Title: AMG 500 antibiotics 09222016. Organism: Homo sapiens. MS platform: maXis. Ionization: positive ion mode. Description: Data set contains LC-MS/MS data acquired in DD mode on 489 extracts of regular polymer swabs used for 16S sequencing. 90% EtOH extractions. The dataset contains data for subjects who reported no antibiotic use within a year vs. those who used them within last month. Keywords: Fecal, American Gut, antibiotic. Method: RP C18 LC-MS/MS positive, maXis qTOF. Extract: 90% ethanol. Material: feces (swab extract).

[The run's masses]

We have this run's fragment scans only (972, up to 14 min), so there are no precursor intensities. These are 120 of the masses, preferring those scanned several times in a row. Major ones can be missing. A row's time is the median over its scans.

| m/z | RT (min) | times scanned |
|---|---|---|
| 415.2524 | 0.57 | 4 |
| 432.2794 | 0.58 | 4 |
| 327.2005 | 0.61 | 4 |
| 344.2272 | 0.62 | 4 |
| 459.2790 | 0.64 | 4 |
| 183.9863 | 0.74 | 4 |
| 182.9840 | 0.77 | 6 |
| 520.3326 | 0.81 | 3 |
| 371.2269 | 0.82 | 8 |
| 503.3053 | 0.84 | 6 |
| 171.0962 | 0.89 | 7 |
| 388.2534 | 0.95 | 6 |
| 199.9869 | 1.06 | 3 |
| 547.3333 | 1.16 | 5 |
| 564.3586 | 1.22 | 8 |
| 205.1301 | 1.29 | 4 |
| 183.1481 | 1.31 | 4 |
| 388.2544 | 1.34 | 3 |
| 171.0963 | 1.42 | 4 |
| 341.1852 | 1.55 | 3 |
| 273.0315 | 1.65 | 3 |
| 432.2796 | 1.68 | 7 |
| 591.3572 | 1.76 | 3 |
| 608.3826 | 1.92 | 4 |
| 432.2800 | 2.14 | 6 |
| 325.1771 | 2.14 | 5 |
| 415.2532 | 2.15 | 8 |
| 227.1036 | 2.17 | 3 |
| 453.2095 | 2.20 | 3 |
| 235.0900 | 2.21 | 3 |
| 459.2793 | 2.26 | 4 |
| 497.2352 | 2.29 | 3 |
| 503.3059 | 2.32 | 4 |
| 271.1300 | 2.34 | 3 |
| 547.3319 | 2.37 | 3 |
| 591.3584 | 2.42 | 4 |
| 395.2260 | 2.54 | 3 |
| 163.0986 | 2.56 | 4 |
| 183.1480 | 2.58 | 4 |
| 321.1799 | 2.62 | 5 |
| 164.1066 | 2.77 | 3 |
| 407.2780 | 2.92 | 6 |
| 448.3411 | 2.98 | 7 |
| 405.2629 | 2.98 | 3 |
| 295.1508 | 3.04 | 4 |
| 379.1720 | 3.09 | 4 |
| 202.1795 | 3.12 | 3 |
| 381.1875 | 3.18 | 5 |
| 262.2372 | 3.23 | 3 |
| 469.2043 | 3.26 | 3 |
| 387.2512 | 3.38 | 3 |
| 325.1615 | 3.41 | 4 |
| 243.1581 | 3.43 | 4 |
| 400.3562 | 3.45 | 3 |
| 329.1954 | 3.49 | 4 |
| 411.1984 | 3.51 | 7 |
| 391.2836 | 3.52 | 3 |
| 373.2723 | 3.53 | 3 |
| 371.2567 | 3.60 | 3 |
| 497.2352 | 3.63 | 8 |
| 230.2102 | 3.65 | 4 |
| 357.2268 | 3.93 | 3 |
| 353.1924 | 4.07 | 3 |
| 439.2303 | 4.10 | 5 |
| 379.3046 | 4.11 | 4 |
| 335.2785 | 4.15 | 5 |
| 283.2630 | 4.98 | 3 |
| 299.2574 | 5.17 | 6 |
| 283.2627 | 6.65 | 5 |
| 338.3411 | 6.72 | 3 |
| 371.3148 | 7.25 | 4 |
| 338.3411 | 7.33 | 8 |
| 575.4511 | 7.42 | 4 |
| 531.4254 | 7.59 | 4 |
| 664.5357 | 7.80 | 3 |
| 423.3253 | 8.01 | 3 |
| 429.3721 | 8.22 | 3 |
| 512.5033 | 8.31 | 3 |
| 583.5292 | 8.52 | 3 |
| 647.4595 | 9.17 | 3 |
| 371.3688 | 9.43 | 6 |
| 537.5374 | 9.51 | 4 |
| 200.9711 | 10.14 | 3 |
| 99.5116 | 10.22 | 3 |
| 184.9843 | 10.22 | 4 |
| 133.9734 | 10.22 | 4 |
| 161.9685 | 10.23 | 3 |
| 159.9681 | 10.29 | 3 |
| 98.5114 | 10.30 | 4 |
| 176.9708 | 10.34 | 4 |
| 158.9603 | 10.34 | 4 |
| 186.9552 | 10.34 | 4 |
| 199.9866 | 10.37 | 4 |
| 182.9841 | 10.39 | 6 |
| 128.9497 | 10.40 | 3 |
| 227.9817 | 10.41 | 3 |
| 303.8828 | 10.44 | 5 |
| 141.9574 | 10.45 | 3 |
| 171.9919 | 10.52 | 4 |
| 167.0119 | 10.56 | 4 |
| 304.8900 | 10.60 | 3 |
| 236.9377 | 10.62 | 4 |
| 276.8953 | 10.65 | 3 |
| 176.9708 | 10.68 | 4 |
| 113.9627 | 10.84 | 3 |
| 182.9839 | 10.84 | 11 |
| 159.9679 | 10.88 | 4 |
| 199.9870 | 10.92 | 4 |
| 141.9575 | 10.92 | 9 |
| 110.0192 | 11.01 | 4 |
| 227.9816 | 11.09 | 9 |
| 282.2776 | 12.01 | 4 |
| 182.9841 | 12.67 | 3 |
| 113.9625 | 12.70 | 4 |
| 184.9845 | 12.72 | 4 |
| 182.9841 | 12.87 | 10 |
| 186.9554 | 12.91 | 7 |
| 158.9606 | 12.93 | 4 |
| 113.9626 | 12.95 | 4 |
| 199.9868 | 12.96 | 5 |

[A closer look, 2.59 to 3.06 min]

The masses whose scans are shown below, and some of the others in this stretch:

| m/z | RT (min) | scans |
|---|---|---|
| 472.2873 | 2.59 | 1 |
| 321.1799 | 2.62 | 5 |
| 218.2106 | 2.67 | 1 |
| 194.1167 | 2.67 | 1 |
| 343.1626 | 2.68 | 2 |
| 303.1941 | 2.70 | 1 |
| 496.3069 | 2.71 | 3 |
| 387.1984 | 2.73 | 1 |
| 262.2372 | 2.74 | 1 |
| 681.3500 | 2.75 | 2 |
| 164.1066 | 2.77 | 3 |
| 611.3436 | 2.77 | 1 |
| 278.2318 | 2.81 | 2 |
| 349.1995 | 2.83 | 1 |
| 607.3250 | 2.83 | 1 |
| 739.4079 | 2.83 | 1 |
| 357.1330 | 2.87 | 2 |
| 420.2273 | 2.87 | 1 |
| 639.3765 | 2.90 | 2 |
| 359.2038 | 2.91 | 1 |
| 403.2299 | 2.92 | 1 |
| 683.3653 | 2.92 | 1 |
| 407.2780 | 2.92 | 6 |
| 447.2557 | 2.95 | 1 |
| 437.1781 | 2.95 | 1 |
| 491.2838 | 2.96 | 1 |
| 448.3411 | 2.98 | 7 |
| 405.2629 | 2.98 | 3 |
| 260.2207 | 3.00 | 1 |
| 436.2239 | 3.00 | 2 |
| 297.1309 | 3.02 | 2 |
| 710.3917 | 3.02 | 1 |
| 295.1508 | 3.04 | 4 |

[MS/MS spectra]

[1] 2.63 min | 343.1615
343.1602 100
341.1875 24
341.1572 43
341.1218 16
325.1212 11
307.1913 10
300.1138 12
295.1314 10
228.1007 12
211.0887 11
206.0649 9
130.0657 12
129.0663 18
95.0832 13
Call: Ion formula C17H24N2NaO4+; adduct and structure open. Another ion of the same compound would help confirm this.

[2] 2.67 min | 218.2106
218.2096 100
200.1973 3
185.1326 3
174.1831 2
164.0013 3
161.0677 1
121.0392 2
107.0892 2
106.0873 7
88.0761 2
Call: Best ion formula, uncertain: C12H28NO2+.

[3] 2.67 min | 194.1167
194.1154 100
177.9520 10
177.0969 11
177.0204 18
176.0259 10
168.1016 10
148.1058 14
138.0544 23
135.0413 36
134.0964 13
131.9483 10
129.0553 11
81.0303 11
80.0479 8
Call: Best ion formula, uncertain: C11H16NO2+.

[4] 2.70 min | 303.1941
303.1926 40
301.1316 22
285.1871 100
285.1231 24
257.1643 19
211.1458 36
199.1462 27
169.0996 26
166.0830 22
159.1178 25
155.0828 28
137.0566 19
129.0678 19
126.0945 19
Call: Best ion formula, uncertain: C19H27O3+. This scan alone may not settle the call. Much of the strong signal is not assigned to this ion.

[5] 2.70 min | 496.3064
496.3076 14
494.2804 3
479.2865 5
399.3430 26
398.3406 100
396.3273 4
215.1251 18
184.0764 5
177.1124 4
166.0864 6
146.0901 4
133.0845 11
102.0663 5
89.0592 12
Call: Best ion formula, uncertain: C27H46NO5S+. This scan alone may not settle the call.
Peak formulas, by exact mass:
  496.3076 = precursor
  398.3406 = C27H44NO+ (loss of H2O4S)
  215.1251 = C11H19O4+

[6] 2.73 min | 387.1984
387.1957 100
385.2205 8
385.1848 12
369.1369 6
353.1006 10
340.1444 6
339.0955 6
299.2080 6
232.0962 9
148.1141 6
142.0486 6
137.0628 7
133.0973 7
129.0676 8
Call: Ion formula C17H32NaO8+; adduct and structure open. Another ion of the same compound would help confirm this.

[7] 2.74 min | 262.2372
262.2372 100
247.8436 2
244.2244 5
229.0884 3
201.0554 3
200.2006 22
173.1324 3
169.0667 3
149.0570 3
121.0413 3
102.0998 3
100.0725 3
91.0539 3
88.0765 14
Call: Likely formula C14H31NO3 ([M+H]+, ion C14H32NO3+).

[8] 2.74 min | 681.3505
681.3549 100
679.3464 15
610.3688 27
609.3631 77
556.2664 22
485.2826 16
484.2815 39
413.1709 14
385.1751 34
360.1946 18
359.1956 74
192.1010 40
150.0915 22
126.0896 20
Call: No confident formula. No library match.

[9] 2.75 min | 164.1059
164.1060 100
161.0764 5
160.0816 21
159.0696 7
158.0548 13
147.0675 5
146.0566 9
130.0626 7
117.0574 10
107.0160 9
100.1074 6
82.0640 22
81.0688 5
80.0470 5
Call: Best ion formula, uncertain: C10H14NO+. This scan alone may not settle the call.

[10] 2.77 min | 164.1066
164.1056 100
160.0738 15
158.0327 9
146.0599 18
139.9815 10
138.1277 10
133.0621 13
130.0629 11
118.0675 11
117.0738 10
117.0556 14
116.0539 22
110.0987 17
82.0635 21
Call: Best ion formula, uncertain: C10H14NO+.

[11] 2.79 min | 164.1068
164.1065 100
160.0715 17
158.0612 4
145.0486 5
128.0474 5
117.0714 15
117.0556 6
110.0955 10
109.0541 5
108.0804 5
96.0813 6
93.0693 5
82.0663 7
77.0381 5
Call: Likely formula C10H13NO ([M+H]+, ion C10H14NO+).

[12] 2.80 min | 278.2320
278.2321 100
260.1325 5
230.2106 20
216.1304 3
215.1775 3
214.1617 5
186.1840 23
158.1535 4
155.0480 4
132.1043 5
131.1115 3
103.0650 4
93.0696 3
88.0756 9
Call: Best ion formula, uncertain: C14H32NO4+.
Peak formulas, by exact mass:
  278.2321 = precursor
  230.2106 = C13H28NO2+ (loss of CH4O2)
  186.1840 = C11H24NO+ (loss of C3H8O3)
  158.1535 = C9H20NO+
  93.0696 = C7H9+
  88.0756 = C4H10NO+

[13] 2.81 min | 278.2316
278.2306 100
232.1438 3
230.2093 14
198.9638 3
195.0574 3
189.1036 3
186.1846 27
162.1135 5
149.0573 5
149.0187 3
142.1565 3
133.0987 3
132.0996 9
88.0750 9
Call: Best ion formula, uncertain: C14H32NO4+. This scan alone may not settle the call.
Peak formulas, by exact mass:
  278.2306 = precursor
  230.2093 = C13H28NO2+ (loss of CH4O2)
  186.1846 = C11H24NO+ (loss of C3H8O3)
  88.0750 = C4H10NO+
Candidates for C14H31NO4 [M+H]+, with the chance of each:
  3-[2,3-dihydroxypropyl(octyl)amino]propane-1,2-diol, CCCCCCCCN(CC(O)CO)CC(O)CO (0.16)
  CCCCCCCC[N+]([O-])(CCO)CCOCCO (in silico) (0.10)
  none of these (0.74)

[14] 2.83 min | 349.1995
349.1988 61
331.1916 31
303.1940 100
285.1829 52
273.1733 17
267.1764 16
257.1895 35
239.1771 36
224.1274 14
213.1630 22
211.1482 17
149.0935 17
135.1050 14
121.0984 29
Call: Likely formula C20H28O5 ([M+H]+, ion C20H29O5+).
Peak formulas, by exact mass:
  349.1988 = precursor
  303.1940 = C19H27O3+ (loss of CH2O2)
  285.1829 = C19H25O2+ (loss of CH2O2 + H2O)
  257.1895 = C18H25O+ (loss of C2H4O4)
  239.1771 = C18H23+
  213.1630 = C16H21+

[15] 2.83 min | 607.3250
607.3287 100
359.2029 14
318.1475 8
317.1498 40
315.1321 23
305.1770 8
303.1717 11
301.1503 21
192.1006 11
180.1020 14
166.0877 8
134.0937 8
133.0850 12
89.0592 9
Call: By mass alone: 89.0592 C4H9O2+. Commonly read as 89.0592 (polyethylene glycol unit), though other structures fit. No confident formula. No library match.

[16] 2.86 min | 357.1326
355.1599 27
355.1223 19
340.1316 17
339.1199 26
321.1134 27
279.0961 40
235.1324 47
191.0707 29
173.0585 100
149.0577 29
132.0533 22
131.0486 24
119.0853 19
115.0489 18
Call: Likely formula C20H20O6 ([M+H]+, ion C20H21O6+).

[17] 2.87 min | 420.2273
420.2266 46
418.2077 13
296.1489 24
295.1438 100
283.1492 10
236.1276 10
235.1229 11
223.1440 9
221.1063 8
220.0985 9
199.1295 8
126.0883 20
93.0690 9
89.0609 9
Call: By mass alone: 93.0690 C7H9+. No confident formula. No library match.

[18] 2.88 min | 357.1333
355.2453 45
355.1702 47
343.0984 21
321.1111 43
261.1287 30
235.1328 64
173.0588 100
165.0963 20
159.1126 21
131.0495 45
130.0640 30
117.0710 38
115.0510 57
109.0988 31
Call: Likely formula C20H20O6 ([M+H]+, ion C20H21O6+). Much of the strong signal is not assigned to this ion.

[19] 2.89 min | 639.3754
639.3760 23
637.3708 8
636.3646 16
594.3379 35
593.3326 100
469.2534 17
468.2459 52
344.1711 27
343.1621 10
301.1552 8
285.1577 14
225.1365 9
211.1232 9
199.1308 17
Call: Likely formula C35H50N4O7 ([M+H]+, ion C35H51N4O7+). Likely class: Tetrapyrroles and derivatives.
Peak formulas, by exact mass:
  639.3760 = precursor
  593.3326 = C33H45N4O6+ (loss of C2H6O)
  469.2534 = C28H37O6+
  468.2459 = C26H34N3O5+
  343.1621 = C19H23N2O4+
  301.1552 = C22H21O+
  285.1577 = C17H21N2O2+
  225.1365 = C15H17N2+
  199.1308 = C11H19O3+

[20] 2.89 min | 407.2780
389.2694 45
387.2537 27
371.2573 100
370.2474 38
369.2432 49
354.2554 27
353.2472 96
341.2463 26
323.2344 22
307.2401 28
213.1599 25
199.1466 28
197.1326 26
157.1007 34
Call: Likely formula C24H38O5 ([M+H]+, ion C24H39O5+).

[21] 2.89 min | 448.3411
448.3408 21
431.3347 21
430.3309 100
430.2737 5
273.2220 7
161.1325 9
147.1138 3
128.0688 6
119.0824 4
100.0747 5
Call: Ion formula C27H46NO4+; adduct and structure open. This scan alone may not settle the call.
Peak formulas, by exact mass:
  448.3408 = precursor
  430.3309 = C27H44NO3+ (loss of H2O)
  128.0688 = C6H10NO2+
  100.0747 = C5H10NO+

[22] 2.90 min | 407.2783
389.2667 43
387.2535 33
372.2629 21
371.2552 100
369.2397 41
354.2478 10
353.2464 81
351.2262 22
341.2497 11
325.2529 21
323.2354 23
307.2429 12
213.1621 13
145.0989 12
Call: [M+H]+ of C24H38O5; best candidate, uncertain: 3-alpha-7-beta-12-keto, CC(CCC(=O)O)C1CCC2C3C(O)CC4CC(O)CCC4(C)C3CC(=O)C12C. Likely class: Steroids and steroid derivatives.
Peak formulas, by exact mass:
  389.2667 = C24H37O4+ (loss of H2O)
  372.2629 = C24H36O3+•
  371.2552 = C24H35O3+ (loss of 2 H2O)
  353.2464 = C24H33O2+ (loss of 3 H2O)
  323.2354 = C23H31O+
  213.1621 = C16H21+
Candidates for C24H38O5 [M+H]+, with the chance of each:
  3-alpha-7-beta-12-keto, CC(CCC(=O)O)C1CCC2C3C(O)CC4CC(O)CCC4(C)C3CC(=O)C12C (0.53)
  3alpha,12beta-Dihydroxy-11-oxo-5beta-cholan-24-oic Acid, CC(CCC(=O)O)C1CCC2C3CCC4CC(O)CCC4(C)C3C(=O)C(O)C12C (0.05)
  CC(CCC(=O)O)C1CC(=O)C2C3CCC4CC(O)CCC4(C)C3CC(O)C12C (0.04)
  none of these (0.38)

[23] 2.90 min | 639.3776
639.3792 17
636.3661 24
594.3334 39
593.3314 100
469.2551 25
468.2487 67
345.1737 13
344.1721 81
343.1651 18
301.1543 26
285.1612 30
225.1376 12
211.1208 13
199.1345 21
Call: Likely formula C35H50N4O7 ([M+H]+, ion C35H51N4O7+). Likely class: Tetrapyrroles and derivatives.
Peak formulas, by exact mass:
  593.3314 = C33H45N4O6+ (loss of C2H6O)
  469.2551 = C28H37O6+
  468.2487 = C26H34N3O5+
  344.1721 = C22H22N3O+
  285.1612 = C22H21+
  225.1376 = C15H17N2+
  211.1208 = C14H15N2+
  199.1345 = C14H17N+•

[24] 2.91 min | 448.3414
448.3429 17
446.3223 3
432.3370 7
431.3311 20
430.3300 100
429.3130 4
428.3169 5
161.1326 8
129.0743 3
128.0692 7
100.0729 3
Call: Ion formula C27H46NO4+; adduct and structure open. Likely class: Steroids and steroid derivatives. This scan alone may not settle the call.
Peak formulas, by exact mass:
  448.3429 = precursor
  430.3300 = C27H44NO3+ (loss of H2O)
  128.0692 = C6H10NO2+

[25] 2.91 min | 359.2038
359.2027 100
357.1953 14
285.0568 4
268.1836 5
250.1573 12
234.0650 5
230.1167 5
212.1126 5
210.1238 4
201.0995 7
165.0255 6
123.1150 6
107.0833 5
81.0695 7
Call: By mass alone: 81.0695 C6H9+. No confident formula. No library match.

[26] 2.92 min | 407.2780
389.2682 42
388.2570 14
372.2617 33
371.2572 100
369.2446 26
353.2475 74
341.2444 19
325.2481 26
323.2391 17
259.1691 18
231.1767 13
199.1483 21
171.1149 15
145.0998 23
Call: Likely 3-alpha-7-beta-12-keto, CC(CCC(=O)O)C1CCC2C3C(O)CC4CC(O)CCC4(C)C3CC(=O)C12C or a close isomer (C24H38O5, [M+H]+).

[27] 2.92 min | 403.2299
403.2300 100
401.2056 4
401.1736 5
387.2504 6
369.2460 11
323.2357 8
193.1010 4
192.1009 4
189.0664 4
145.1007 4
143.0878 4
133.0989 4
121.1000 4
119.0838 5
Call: Best ion formula, uncertain: C24H35O3S+. This scan alone may not settle the call.

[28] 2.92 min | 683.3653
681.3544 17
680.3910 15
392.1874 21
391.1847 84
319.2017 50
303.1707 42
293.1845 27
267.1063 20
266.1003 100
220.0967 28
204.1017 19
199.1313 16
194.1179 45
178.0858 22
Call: No confident formula. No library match.

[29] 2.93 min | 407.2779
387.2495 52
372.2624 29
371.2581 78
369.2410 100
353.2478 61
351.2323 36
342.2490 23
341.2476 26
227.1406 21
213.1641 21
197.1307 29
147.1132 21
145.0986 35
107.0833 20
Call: Ion formula C24H39O5+; adduct and structure open. This scan alone may not settle the call.

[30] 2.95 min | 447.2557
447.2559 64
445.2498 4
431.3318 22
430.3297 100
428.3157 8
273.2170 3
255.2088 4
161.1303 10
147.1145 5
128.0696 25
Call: Best ion formula, uncertain: C20H40NaO9+. Another ion of the same compound would help confirm this. Much of the strong signal is not assigned to this ion.

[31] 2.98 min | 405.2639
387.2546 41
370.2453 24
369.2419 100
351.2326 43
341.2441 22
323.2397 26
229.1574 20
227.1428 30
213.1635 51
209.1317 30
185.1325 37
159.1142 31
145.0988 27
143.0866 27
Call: Ion formula C24H37O5+; adduct and structure open. This scan alone may not settle the call.

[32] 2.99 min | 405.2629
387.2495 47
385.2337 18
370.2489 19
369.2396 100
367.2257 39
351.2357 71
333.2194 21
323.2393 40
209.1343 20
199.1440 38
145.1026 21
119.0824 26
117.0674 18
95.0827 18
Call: Likely formula C24H36O5 ([M+H]+, ion C24H37O5+).

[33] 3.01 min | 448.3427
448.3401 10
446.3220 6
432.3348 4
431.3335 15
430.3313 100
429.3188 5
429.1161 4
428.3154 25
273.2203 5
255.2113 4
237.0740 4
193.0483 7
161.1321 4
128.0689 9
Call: Ion formula C27H46NO4+; adduct and structure open.

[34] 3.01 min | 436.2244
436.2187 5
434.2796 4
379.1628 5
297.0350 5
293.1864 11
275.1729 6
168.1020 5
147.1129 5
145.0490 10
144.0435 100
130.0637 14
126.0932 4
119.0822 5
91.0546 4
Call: Likely formula C25H29N3O4 ([M+H]+, ion C25H30N3O4+). This scan alone may not settle the call.
Peak formulas, by exact mass:
  436.2187 = precursor
  379.1628 = C22H23N2O4+ (loss of C3H7N)
  275.1729 = C16H23N2O2+
  144.0435 = C9H6NO+
  130.0637 = C9H8N+

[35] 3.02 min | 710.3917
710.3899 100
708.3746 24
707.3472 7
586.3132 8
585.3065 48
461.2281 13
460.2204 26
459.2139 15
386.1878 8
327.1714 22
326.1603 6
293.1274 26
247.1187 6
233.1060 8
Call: No confident formula. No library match.

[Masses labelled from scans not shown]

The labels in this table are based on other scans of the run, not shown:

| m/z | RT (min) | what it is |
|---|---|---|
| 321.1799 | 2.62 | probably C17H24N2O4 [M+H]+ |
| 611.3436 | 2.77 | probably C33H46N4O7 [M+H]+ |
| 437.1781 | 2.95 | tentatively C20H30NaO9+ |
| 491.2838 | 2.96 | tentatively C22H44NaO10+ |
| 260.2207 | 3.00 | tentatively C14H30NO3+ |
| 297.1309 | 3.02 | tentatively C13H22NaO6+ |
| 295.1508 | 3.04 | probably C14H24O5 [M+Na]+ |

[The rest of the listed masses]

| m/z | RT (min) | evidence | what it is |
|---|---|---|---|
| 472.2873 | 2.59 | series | probably a PEG-type polymer or detergent, one of a series 44.026 Da apart in neutral mass |
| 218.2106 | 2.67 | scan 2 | tentatively C12H28NO2+ |
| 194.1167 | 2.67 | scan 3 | tentatively C11H16NO2+ |
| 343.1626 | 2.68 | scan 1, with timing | probably [M+Na]+ of the molecule that gives 321.1799 (C17H24N2O4) |
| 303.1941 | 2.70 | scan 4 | tentatively C19H27O3+ (the spectrum may be mixed) |
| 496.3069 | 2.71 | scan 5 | tentatively C27H46NO5S+ |
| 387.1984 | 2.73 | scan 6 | probably C17H32NaO8+ |
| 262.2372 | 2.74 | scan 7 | probably C14H31NO3 [M+H]+ |
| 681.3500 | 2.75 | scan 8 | not assigned |
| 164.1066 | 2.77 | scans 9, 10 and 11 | probably C10H13NO [M+H]+ |
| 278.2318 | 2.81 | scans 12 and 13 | tentatively C14H32NO4+ |
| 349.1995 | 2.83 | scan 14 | probably C20H28O5 [M+H]+ |
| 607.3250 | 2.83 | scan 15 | not assigned |
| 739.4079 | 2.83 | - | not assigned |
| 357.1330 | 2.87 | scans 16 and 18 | probably C20H20O6 [M+H]+ |
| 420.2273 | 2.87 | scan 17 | not assigned |
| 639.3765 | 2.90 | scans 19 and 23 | probably C35H50N4O7 [M+H]+ |
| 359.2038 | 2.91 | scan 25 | not assigned |
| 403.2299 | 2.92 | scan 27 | tentatively C24H35O3S+ |
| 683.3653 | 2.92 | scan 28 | not assigned |
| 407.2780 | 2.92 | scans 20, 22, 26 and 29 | likely 3-alpha-7-beta-12-keto or an isomer, C24H38O5 [M+H]+ |
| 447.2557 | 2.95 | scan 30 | tentatively C20H40NaO9+ (the spectrum may be mixed) |
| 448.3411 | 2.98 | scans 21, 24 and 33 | probably C27H46NO4+ |
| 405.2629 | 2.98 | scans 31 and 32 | probably C24H36O5 [M+H]+ |
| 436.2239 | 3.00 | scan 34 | probably C25H29N3O4 [M+H]+ |
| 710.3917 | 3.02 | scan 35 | not assigned |

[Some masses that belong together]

- At 2.62 min, 2 masses probably come from one molecule, C17H24N2O4: 321.1799 [M+H]+ and 343.1626 [M+Na]+.